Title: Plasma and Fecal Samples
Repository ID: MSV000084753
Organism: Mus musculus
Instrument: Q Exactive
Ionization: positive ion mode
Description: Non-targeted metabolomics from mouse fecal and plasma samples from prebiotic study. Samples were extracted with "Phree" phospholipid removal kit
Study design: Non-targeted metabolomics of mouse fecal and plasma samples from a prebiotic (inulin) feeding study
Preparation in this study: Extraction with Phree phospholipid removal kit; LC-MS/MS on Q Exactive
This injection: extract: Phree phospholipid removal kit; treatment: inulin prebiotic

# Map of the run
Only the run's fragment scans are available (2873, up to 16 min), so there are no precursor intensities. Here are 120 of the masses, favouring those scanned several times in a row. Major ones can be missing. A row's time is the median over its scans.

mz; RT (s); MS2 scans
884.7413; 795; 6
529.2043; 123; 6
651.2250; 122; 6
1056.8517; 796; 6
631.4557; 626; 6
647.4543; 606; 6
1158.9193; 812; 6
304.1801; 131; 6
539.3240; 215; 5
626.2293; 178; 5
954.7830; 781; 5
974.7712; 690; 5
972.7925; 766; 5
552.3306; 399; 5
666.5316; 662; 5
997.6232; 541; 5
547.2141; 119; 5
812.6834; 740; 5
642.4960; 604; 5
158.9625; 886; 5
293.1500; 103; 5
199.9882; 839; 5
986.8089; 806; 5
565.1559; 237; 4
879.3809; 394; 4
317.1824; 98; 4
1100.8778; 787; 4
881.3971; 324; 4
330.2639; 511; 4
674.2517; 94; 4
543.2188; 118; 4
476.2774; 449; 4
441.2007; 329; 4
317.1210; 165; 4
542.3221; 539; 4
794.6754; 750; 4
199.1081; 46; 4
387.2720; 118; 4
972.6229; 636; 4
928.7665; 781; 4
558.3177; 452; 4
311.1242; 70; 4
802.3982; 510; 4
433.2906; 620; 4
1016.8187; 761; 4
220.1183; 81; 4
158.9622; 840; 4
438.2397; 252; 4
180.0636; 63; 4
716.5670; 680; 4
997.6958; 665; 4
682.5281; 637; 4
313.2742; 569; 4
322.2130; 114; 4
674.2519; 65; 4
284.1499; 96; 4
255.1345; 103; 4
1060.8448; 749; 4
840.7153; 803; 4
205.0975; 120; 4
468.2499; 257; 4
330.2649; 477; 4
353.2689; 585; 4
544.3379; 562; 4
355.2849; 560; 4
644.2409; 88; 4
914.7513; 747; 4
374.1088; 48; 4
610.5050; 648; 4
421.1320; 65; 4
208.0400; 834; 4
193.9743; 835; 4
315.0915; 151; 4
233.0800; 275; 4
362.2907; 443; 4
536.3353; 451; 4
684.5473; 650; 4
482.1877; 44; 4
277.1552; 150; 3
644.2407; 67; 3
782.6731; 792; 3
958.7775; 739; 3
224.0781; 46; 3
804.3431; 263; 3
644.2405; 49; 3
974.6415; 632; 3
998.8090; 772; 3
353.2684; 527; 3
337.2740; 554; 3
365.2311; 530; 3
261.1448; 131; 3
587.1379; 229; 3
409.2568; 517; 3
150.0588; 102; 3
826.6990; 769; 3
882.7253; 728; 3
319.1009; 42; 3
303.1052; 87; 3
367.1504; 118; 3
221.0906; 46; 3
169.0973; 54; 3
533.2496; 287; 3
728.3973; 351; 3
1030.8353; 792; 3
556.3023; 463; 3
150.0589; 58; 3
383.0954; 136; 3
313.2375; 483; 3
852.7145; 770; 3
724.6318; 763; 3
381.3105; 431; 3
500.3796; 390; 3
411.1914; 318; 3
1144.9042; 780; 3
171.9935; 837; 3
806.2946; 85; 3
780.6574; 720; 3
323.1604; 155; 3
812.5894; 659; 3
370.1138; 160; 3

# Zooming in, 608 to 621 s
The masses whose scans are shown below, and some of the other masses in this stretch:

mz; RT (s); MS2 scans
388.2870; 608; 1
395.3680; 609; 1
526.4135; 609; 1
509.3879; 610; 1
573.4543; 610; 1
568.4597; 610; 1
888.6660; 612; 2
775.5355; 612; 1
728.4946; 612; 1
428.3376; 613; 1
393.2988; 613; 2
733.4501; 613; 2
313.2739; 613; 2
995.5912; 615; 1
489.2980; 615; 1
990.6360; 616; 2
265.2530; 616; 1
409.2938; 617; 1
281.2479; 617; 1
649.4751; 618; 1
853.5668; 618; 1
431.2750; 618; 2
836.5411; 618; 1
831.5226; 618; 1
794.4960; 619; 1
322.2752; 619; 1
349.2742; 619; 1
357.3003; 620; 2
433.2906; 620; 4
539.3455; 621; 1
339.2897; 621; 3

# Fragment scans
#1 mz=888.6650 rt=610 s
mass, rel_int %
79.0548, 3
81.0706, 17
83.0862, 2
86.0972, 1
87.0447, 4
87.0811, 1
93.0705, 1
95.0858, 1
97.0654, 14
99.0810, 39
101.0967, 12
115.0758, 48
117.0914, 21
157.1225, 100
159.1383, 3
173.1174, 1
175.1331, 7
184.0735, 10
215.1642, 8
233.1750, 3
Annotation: Fragments with one fitting formula: 117.0914 C6H13O2+, 115.0758 C6H11O2+, 101.0967 C6H13O+, 99.0810 C6H11O+, 97.0654 C6H9O+, 81.0706 C6H9+. No formula scored well. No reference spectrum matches.

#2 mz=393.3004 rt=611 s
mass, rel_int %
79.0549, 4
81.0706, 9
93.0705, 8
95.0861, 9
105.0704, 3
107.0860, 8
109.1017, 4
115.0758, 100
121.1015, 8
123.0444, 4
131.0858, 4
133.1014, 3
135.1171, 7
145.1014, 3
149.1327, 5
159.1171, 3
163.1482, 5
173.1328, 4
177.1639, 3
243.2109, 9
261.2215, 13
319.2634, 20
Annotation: Composition C24H41O4+; not identified further. This scan alone may not settle the call.
Peaks: 79.0549 = C6H7+; 81.0706 = C6H9+; 93.0705 = C7H9+; 95.0861 = C7H11+; 107.0860 = C8H11+; 109.1017 = C8H13+; 115.0758 = C6H11O2+; 121.1015 = C9H13+; 135.1171 = C10H15+; 149.1327 = C11H17+; 163.1482 = C12H19+; 243.2109 = C18H27+; 261.2215 = C18H29O+; 319.2634 = C21H35O2+ (C3H6O2 lost)

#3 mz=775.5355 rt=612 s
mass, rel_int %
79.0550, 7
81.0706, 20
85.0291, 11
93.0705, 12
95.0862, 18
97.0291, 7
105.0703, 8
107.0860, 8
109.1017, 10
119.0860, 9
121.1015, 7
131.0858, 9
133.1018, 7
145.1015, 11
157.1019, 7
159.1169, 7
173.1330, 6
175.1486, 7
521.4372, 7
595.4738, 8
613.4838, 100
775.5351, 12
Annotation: Neutral losses: C6H10O5 to 613.4838. Fragments with one fitting formula: 173.1330 C13H17+, 159.1169 C12H15+, 157.1019 C12H13+, 145.1015 C11H13+, 133.1018 C10H13+, 131.0858 C10H11+, 121.1015 C9H13+, 119.0860 C9H11+, 109.1017 C8H13+, 107.0860 C8H11+, 105.0703 C8H9+, 97.0291 C5H5O2+, 95.0862 C7H11+, 93.0705 C7H9+, 85.0291 C4H5O2+, 81.0706 C6H9+, 79.0550 C6H7+. No formula scored well. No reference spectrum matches.

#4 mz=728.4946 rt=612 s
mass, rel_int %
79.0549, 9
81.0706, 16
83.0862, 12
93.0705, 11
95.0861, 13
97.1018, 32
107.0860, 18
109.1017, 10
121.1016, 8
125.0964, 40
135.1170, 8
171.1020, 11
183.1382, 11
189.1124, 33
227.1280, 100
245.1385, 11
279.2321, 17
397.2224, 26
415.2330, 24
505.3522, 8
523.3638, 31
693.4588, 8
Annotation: Tentative composition C39H70NO11+.
Peaks: 79.0549 = C6H7+; 81.0706 = C6H9+; 83.0862 = C6H11+; 93.0705 = C7H9+; 95.0861 = C7H11+; 97.1018 = C7H13+; 107.0860 = C8H11+; 109.1017 = C8H13+; 121.1016 = C9H13+; 125.0964 = C8H13O+; 135.1170 = C10H15+; 171.1020 = C9H15O3+; 183.1382 = C11H19O2+; 189.1124 = C9H17O4+; 227.1280 = C12H19O4+; 245.1385 = C12H21O5+; 279.2321 = C18H31O2+; 397.2224 = C21H33O7+; 415.2330 = C21H35O8+; 505.3522 = C30H49O6+; 523.3638 = C30H51O7+; 693.4588 = C39H65O10+ (H2O + NH3 lost)

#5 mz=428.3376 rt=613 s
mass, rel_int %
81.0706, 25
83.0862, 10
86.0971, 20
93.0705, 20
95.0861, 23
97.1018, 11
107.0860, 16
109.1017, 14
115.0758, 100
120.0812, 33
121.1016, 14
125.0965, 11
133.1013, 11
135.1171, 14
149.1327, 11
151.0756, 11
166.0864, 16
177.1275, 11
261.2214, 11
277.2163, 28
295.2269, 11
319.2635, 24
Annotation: Tentative composition C24H46NO5+.
Peaks: 81.0706 = C6H9+; 83.0862 = C6H11+; 86.0971 = C5H12N+; 93.0705 = C7H9+; 95.0861 = C7H11+; 97.1018 = C7H13+; 107.0860 = C8H11+; 109.1017 = C8H13+; 115.0758 = C6H11O2+; 120.0812 = C8H10N+; 121.1016 = C9H13+; 125.0965 = C8H13O+; 133.1013 = C10H13+; 135.1171 = C10H15+; 149.1327 = C11H17+; 151.0756 = C9H11O2+; 166.0864 = C9H12NO2+; 177.1275 = C12H17O+; 295.2269 = C18H31O3+; 319.2635 = C21H35O2+

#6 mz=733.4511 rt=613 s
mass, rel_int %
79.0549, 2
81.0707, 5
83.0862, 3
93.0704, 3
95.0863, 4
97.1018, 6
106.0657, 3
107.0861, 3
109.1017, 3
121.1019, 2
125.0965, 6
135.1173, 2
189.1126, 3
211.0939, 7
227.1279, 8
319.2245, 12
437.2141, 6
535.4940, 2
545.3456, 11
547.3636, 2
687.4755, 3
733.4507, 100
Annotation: Tentative composition C39H66NaO11+.
Peaks: 79.0549 = C6H7+; 81.0707 = C6H9+; 83.0862 = C6H11+; 93.0704 = C7H9+; 95.0863 = C7H11+; 97.1018 = C7H13+; 107.0861 = C8H11+; 109.1017 = C8H13+; 121.1019 = C9H13+; 125.0965 = C8H13O+; 135.1173 = C10H15+; 189.1126 = C9H17O4+; 211.0939 = C9H16NaO4+; 227.1279 = C12H19O4+; 319.2245 = C18H32NaO3+; 437.2141 = C21H34NaO8+; 545.3456 = C30H50NaO7+; 733.4507 = C39H66NaO11+ (precursor)

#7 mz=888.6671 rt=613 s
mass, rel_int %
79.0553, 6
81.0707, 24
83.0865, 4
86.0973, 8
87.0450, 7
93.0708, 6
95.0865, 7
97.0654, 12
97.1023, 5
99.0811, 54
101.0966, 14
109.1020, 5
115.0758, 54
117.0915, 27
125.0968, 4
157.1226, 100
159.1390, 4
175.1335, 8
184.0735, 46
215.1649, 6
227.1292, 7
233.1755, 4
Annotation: Fragments with one fitting formula: 117.0915 C6H13O2+, 115.0758 C6H11O2+, 109.1020 C8H13+, 101.0966 C6H13O+, 99.0811 C6H11O+, 97.0654 C6H9O+, 95.0865 C7H11+, 93.0708 C7H9+, 87.0450 C4H7O2+, 86.0973 C5H12N+, 81.0707 C6H9+, 79.0553 C6H7+. No formula scored well. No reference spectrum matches.

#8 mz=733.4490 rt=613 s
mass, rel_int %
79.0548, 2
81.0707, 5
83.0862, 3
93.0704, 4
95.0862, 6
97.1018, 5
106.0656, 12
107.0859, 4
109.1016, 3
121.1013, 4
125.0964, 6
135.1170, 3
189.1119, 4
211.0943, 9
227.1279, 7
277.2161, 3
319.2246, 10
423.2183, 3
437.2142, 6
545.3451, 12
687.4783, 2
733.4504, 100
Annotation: Tentative composition C39H66NaO11+. This ion alone may not settle the call.
Peaks: 79.0548 = C6H7+; 81.0707 = C6H9+; 83.0862 = C6H11+; 93.0704 = C7H9+; 95.0862 = C7H11+; 97.1018 = C7H13+; 107.0859 = C8H11+; 109.1016 = C8H13+; 121.1013 = C9H13+; 125.0964 = C8H13O+; 135.1170 = C10H15+; 189.1119 = C9H17O4+; 211.0943 = C9H16NaO4+; 227.1279 = C12H19O4+; 277.2161 = C18H29O2+; 319.2246 = C18H32NaO3+; 437.2142 = C21H34NaO8+; 545.3451 = C30H50NaO7+; 733.4504 = C39H66NaO11+ (precursor)

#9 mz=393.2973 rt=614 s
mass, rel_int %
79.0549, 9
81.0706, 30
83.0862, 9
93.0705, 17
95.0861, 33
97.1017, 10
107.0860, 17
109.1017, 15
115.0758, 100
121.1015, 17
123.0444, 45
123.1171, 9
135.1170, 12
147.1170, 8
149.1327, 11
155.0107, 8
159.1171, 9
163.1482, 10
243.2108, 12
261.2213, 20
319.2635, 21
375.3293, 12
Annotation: Fragments with one fitting formula: 163.1482 C12H19+, 159.1171 C12H15+, 149.1327 C11H17+, 147.1170 C11H15+, 135.1170 C10H15+, 123.1171 C9H15+, 123.0444 C7H7O2+, 121.1015 C9H13+, 115.0758 C6H11O2+, 109.1017 C8H13+, 107.0860 C8H11+, 97.1017 C7H13+, 95.0861 C7H11+, 93.0705 C7H9+, 83.0862 C6H11+, 81.0706 C6H9+, 79.0549 C6H7+. Tentative formulas, best first: C22H42NaO4+ 0.11. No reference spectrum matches.

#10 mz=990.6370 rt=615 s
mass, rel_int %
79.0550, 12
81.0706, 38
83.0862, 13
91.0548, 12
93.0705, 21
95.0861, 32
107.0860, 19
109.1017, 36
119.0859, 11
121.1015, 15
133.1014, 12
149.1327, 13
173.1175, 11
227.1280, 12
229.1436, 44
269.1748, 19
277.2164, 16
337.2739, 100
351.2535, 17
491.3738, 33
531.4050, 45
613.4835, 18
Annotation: Fragments with one fitting formula: 149.1327 C11H17+, 133.1014 C10H13+, 121.1015 C9H13+, 119.0859 C9H11+, 109.1017 C8H13+, 107.0860 C8H11+, 95.0861 C7H11+, 93.0705 C7H9+, 91.0548 C7H7+, 83.0862 C6H11+, 81.0706 C6H9+, 79.0550 C6H7+. No formula scored well. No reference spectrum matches.

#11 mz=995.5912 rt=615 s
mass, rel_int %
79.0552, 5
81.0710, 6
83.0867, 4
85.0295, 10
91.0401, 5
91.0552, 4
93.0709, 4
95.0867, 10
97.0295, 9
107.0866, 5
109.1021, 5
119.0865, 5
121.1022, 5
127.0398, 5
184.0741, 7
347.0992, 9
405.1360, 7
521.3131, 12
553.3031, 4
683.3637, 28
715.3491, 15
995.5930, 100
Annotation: Fragments with one fitting formula: 127.0398 C6H7O3+, 121.1022 C9H13+, 119.0865 C9H11+, 109.1021 C8H13+, 107.0866 C8H11+, 97.0295 C5H5O2+, 93.0709 C7H9+, 91.0552 C7H7+, 79.0552 C6H7+. No formula scored well. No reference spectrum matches.

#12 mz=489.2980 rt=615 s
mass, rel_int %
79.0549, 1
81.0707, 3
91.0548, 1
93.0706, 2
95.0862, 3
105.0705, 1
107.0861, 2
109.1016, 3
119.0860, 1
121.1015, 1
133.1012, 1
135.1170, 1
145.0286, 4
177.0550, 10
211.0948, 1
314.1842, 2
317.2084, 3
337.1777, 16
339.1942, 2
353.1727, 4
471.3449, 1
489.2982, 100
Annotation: Fragments with one fitting formula: 135.1170 C10H15+, 133.1012 C10H13+, 121.1015 C9H13+, 119.0860 C9H11+, 109.1016 C8H13+, 107.0861 C8H11+, 105.0705 C8H9+, 95.0862 C7H11+, 93.0706 C7H9+, 91.0548 C7H7+, 81.0707 C6H9+, 79.0549 C6H7+. Tentative formulas, best first: C27H41N2O6+ 0.09. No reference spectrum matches.

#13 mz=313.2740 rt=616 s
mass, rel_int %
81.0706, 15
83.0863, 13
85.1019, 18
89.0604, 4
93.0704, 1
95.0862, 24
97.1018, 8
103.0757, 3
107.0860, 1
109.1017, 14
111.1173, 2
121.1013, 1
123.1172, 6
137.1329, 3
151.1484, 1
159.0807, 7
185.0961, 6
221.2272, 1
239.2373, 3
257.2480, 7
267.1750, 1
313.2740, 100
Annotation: Likely the lipid MG 16:0 (C19H38O4, [M+H-H2O]+).
Peaks: 81.0706 = C6H9+; 83.0863 = C6H11+; 85.1019 = C6H13+; 95.0862 = C7H11+; 97.1018 = C7H13+; 103.0757 = C5H11O2+; 107.0860 = C8H11+; 109.1017 = C8H13+; 111.1173 = C8H15+; 121.1013 = C9H13+; 123.1172 = C9H15+; 137.1329 = C10H17+; 151.1484 = C11H19+; 239.2373 = C16H31O+ (C3H6O2 lost); 257.2480 = C16H33O2+ (C3H4O lost); 313.2740 = C19H37O3+ (precursor)

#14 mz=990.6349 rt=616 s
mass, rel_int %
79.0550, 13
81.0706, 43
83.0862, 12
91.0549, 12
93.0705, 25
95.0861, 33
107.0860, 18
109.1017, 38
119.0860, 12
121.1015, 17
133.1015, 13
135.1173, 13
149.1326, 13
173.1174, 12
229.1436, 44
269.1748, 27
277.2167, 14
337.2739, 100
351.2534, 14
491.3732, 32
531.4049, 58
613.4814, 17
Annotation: Fragments with one fitting formula: 149.1326 C11H17+, 135.1173 C10H15+, 133.1015 C10H13+, 121.1015 C9H13+, 119.0860 C9H11+, 109.1017 C8H13+, 107.0860 C8H11+, 95.0861 C7H11+, 93.0705 C7H9+, 91.0549 C7H7+, 83.0862 C6H11+, 81.0706 C6H9+, 79.0550 C6H7+. No formula scored well. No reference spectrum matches.

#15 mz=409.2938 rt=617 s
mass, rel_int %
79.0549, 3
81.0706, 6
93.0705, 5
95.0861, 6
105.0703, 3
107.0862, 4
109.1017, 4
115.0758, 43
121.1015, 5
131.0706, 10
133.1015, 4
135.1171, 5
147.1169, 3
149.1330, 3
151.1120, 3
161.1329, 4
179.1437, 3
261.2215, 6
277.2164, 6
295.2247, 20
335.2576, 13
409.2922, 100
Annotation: Tentative composition C22H42NaO5+. This scan alone may not settle the call.
Peaks: 79.0549 = C6H7+; 81.0706 = C6H9+; 93.0705 = C7H9+; 95.0861 = C7H11+; 105.0703 = C8H9+; 107.0862 = C8H11+; 109.1017 = C8H13+; 115.0758 = C6H11O2+; 121.1015 = C9H13+; 131.0706 = C6H11O3+; 133.1015 = C10H13+; 135.1171 = C10H15+; 147.1169 = C11H15+; 149.1330 = C11H17+; 151.1120 = C10H15O+; 161.1329 = C12H17+; 179.1437 = C12H19O+; 295.2247 = C16H32NaO3+; 409.2922 = C22H42NaO5+ (precursor)

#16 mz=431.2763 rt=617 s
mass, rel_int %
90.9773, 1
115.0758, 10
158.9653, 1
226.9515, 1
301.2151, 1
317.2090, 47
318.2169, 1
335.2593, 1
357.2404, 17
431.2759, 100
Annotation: Fragments with one fitting formula: 115.0758 C6H11O2+. Tentative formulas, best first: C24H40NaO5+ 0.27; C21H39N2O7+ 0.17. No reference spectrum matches.

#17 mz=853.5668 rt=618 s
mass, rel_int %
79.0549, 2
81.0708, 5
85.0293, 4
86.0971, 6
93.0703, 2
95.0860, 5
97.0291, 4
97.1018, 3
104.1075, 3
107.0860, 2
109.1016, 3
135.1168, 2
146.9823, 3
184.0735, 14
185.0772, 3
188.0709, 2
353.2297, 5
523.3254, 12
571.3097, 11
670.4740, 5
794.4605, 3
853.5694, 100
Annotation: Fragments with one fitting formula: 135.1168 C10H15+, 109.1016 C8H13+, 107.0860 C8H11+, 104.1075 C5H14NO+, 97.1018 C7H13+, 97.0291 C5H5O2+, 95.0860 C7H11+, 93.0703 C7H9+, 86.0971 C5H12N+, 85.0293 C4H5O2+, 81.0708 C6H9+, 79.0549 C6H7+. No formula scored well. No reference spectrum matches.

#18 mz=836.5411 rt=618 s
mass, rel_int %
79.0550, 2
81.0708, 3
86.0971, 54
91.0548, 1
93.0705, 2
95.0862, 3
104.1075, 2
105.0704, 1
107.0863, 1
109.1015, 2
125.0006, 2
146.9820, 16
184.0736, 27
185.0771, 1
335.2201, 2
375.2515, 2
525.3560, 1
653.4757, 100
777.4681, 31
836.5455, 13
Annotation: Neutral losses: C3H9N to 777.4681. Fragments with one fitting formula: 86.0971 C5H12N+. No formula scored well. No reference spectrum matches. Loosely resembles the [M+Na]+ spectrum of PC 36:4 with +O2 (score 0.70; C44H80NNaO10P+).

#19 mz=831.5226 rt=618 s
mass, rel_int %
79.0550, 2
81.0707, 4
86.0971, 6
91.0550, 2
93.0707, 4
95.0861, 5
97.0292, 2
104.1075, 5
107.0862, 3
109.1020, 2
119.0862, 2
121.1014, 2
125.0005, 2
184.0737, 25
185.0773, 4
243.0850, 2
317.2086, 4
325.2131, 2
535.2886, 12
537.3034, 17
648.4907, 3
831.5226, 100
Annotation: Fragments with one fitting formula: 121.1014 C9H13+, 119.0862 C9H11+, 109.1020 C8H13+, 107.0862 C8H11+, 104.1075 C5H14NO+, 97.0292 C5H5O2+, 95.0861 C7H11+, 93.0707 C7H9+, 91.0550 C7H7+, 86.0971 C5H12N+, 81.0707 C6H9+, 79.0550 C6H7+. No formula scored well. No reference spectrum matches.

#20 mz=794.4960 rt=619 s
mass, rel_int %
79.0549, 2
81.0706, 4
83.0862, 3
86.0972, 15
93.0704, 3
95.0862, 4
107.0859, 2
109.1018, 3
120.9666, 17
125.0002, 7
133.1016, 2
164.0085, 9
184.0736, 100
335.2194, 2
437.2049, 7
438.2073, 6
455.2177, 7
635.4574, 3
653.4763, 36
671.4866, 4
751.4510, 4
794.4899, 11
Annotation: Tentative composition C43H73NO10P+.
Peaks: 81.0706 = C6H9+; 86.0972 = C5H12N+; 95.0862 = C7H11+; 125.0002 = C2H6O4P+; 184.0736 = C5H15NO4P+; 438.2073 = C22H33NO6P+; 671.4866 = C41H67O7+; 794.4899 = C43H73NO10P+ (precursor)

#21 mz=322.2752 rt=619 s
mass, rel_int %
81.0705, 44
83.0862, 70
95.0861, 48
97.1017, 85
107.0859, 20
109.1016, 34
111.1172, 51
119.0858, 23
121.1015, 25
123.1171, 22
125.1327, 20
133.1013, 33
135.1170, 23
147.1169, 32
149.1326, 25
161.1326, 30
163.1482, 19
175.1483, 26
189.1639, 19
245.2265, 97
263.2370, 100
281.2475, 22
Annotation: Composition C20H36NO2+; not identified further.
Peaks: 81.0705 = C6H9+; 83.0862 = C6H11+; 95.0861 = C7H11+; 97.1017 = C7H13+; 107.0859 = C8H11+; 109.1016 = C8H13+; 111.1172 = C8H15+; 119.0858 = C9H11+; 121.1015 = C9H13+; 123.1171 = C9H15+; 125.1327 = C9H17+; 133.1013 = C10H13+; 135.1170 = C10H15+; 147.1169 = C11H15+; 149.1326 = C11H17+; 161.1326 = C12H17+; 163.1482 = C12H19+; 175.1483 = C13H19+; 189.1639 = C14H21+; 245.2265 = C18H29+ (C2H7NO2 lost); 263.2370 = C18H31O+ (C2H5NO lost); 281.2475 = C18H33O2+ (C2H3N lost)

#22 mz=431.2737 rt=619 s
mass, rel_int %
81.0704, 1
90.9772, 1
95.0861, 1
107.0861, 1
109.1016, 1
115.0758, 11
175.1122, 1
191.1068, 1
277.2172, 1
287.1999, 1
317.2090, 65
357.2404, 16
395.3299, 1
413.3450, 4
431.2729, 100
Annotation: Fragments with one fitting formula: 115.0758 C6H11O2+. Tentative formulas, best first: C21H39N2O7+ 0.08. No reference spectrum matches.

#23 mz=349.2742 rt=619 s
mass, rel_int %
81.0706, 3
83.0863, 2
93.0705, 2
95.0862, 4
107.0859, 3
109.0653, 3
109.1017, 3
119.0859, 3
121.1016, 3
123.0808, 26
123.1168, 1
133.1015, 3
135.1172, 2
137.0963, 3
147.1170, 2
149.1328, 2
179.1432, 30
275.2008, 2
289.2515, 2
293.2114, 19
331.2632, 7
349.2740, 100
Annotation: Likely formula C22H36O3 ([M+H]+, ion C22H37O3+).
Possible structures for C22H36O3 [M+H]+ (probability): 38% 12,15-Epoxy-13,14-dimethyleicosa-10,12,14-trienoic acid, CCCCCc1oc(C=CCCCCCCCCC(=O)O)c(C)c1C; 62% not listed
Peaks: 81.0706 = C6H9+; 83.0863 = C6H11+; 93.0705 = C7H9+; 95.0862 = C7H11+; 107.0859 = C8H11+; 109.0653 = C7H9O+; 109.1017 = C8H13+; 119.0859 = C9H11+; 121.1016 = C9H13+; 123.0808 = C8H11O+; 123.1168 = C9H15+; 133.1015 = C10H13+; 135.1172 = C10H15+; 137.0963 = C9H13O+; 147.1170 = C11H15+; 149.1328 = C11H17+; 179.1432 = C12H19O+; 275.2008 = C18H27O2+ (C4H10O lost); 293.2114 = C18H29O3+ (C4H8 lost); 331.2632 = C22H35O2+ (H2O lost); 349.2740 = C22H37O3+ (precursor)

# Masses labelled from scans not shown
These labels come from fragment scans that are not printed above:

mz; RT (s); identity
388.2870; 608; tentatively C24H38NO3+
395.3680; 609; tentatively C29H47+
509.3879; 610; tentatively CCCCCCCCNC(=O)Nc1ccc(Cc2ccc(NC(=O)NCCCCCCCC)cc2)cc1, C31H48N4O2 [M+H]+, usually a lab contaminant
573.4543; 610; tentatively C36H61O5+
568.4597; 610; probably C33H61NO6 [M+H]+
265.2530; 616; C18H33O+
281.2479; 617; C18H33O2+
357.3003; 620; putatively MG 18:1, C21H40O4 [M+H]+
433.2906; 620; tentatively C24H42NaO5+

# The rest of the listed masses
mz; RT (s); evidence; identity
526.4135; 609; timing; probably [M+NH4]+ of the molecule that gives 509.3879 (C31H48N4O2), usually a lab contaminant
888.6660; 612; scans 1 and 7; unassigned
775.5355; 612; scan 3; unassigned
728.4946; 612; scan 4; tentatively C39H70NO11+
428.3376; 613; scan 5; tentatively C24H46NO5+
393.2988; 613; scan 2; probably C24H41O4+
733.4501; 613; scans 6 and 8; tentatively C39H66NaO11+
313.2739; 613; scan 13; likely MG 16:0, C19H38O4 [M+H-H2O]+
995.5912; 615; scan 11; unassigned
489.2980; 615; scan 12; unassigned
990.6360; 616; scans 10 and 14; unassigned
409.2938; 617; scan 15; tentatively C22H42NaO5+
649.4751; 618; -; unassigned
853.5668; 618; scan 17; unassigned
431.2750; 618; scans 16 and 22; unassigned
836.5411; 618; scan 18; unassigned
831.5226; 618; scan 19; unassigned
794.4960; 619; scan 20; tentatively C43H73NO10P+
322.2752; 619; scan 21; C20H36NO2+
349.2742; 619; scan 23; probably C22H36O3 [M+H]+
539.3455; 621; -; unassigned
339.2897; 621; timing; probably [M+H-H2O]+ of the molecule that gives 357.3003 (putatively MG 18:1)

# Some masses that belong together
- At 610 s, 2 masses probably come from one molecule, tentatively CCCCCCCCNC(=O)Nc1ccc(Cc2ccc(NC(=O)NCCCCCCCC)cc2)cc1 (C31H48N4O2), usually a lab contaminant: 509.3879 [M+H]+ and 526.4135 [M+NH4]+.
- At 620 s, 2 masses probably come from one molecule, putatively MG 18:1 (C21H40O4): 357.3003 [M+H]+ and 339.2897 [M+H-H2O]+.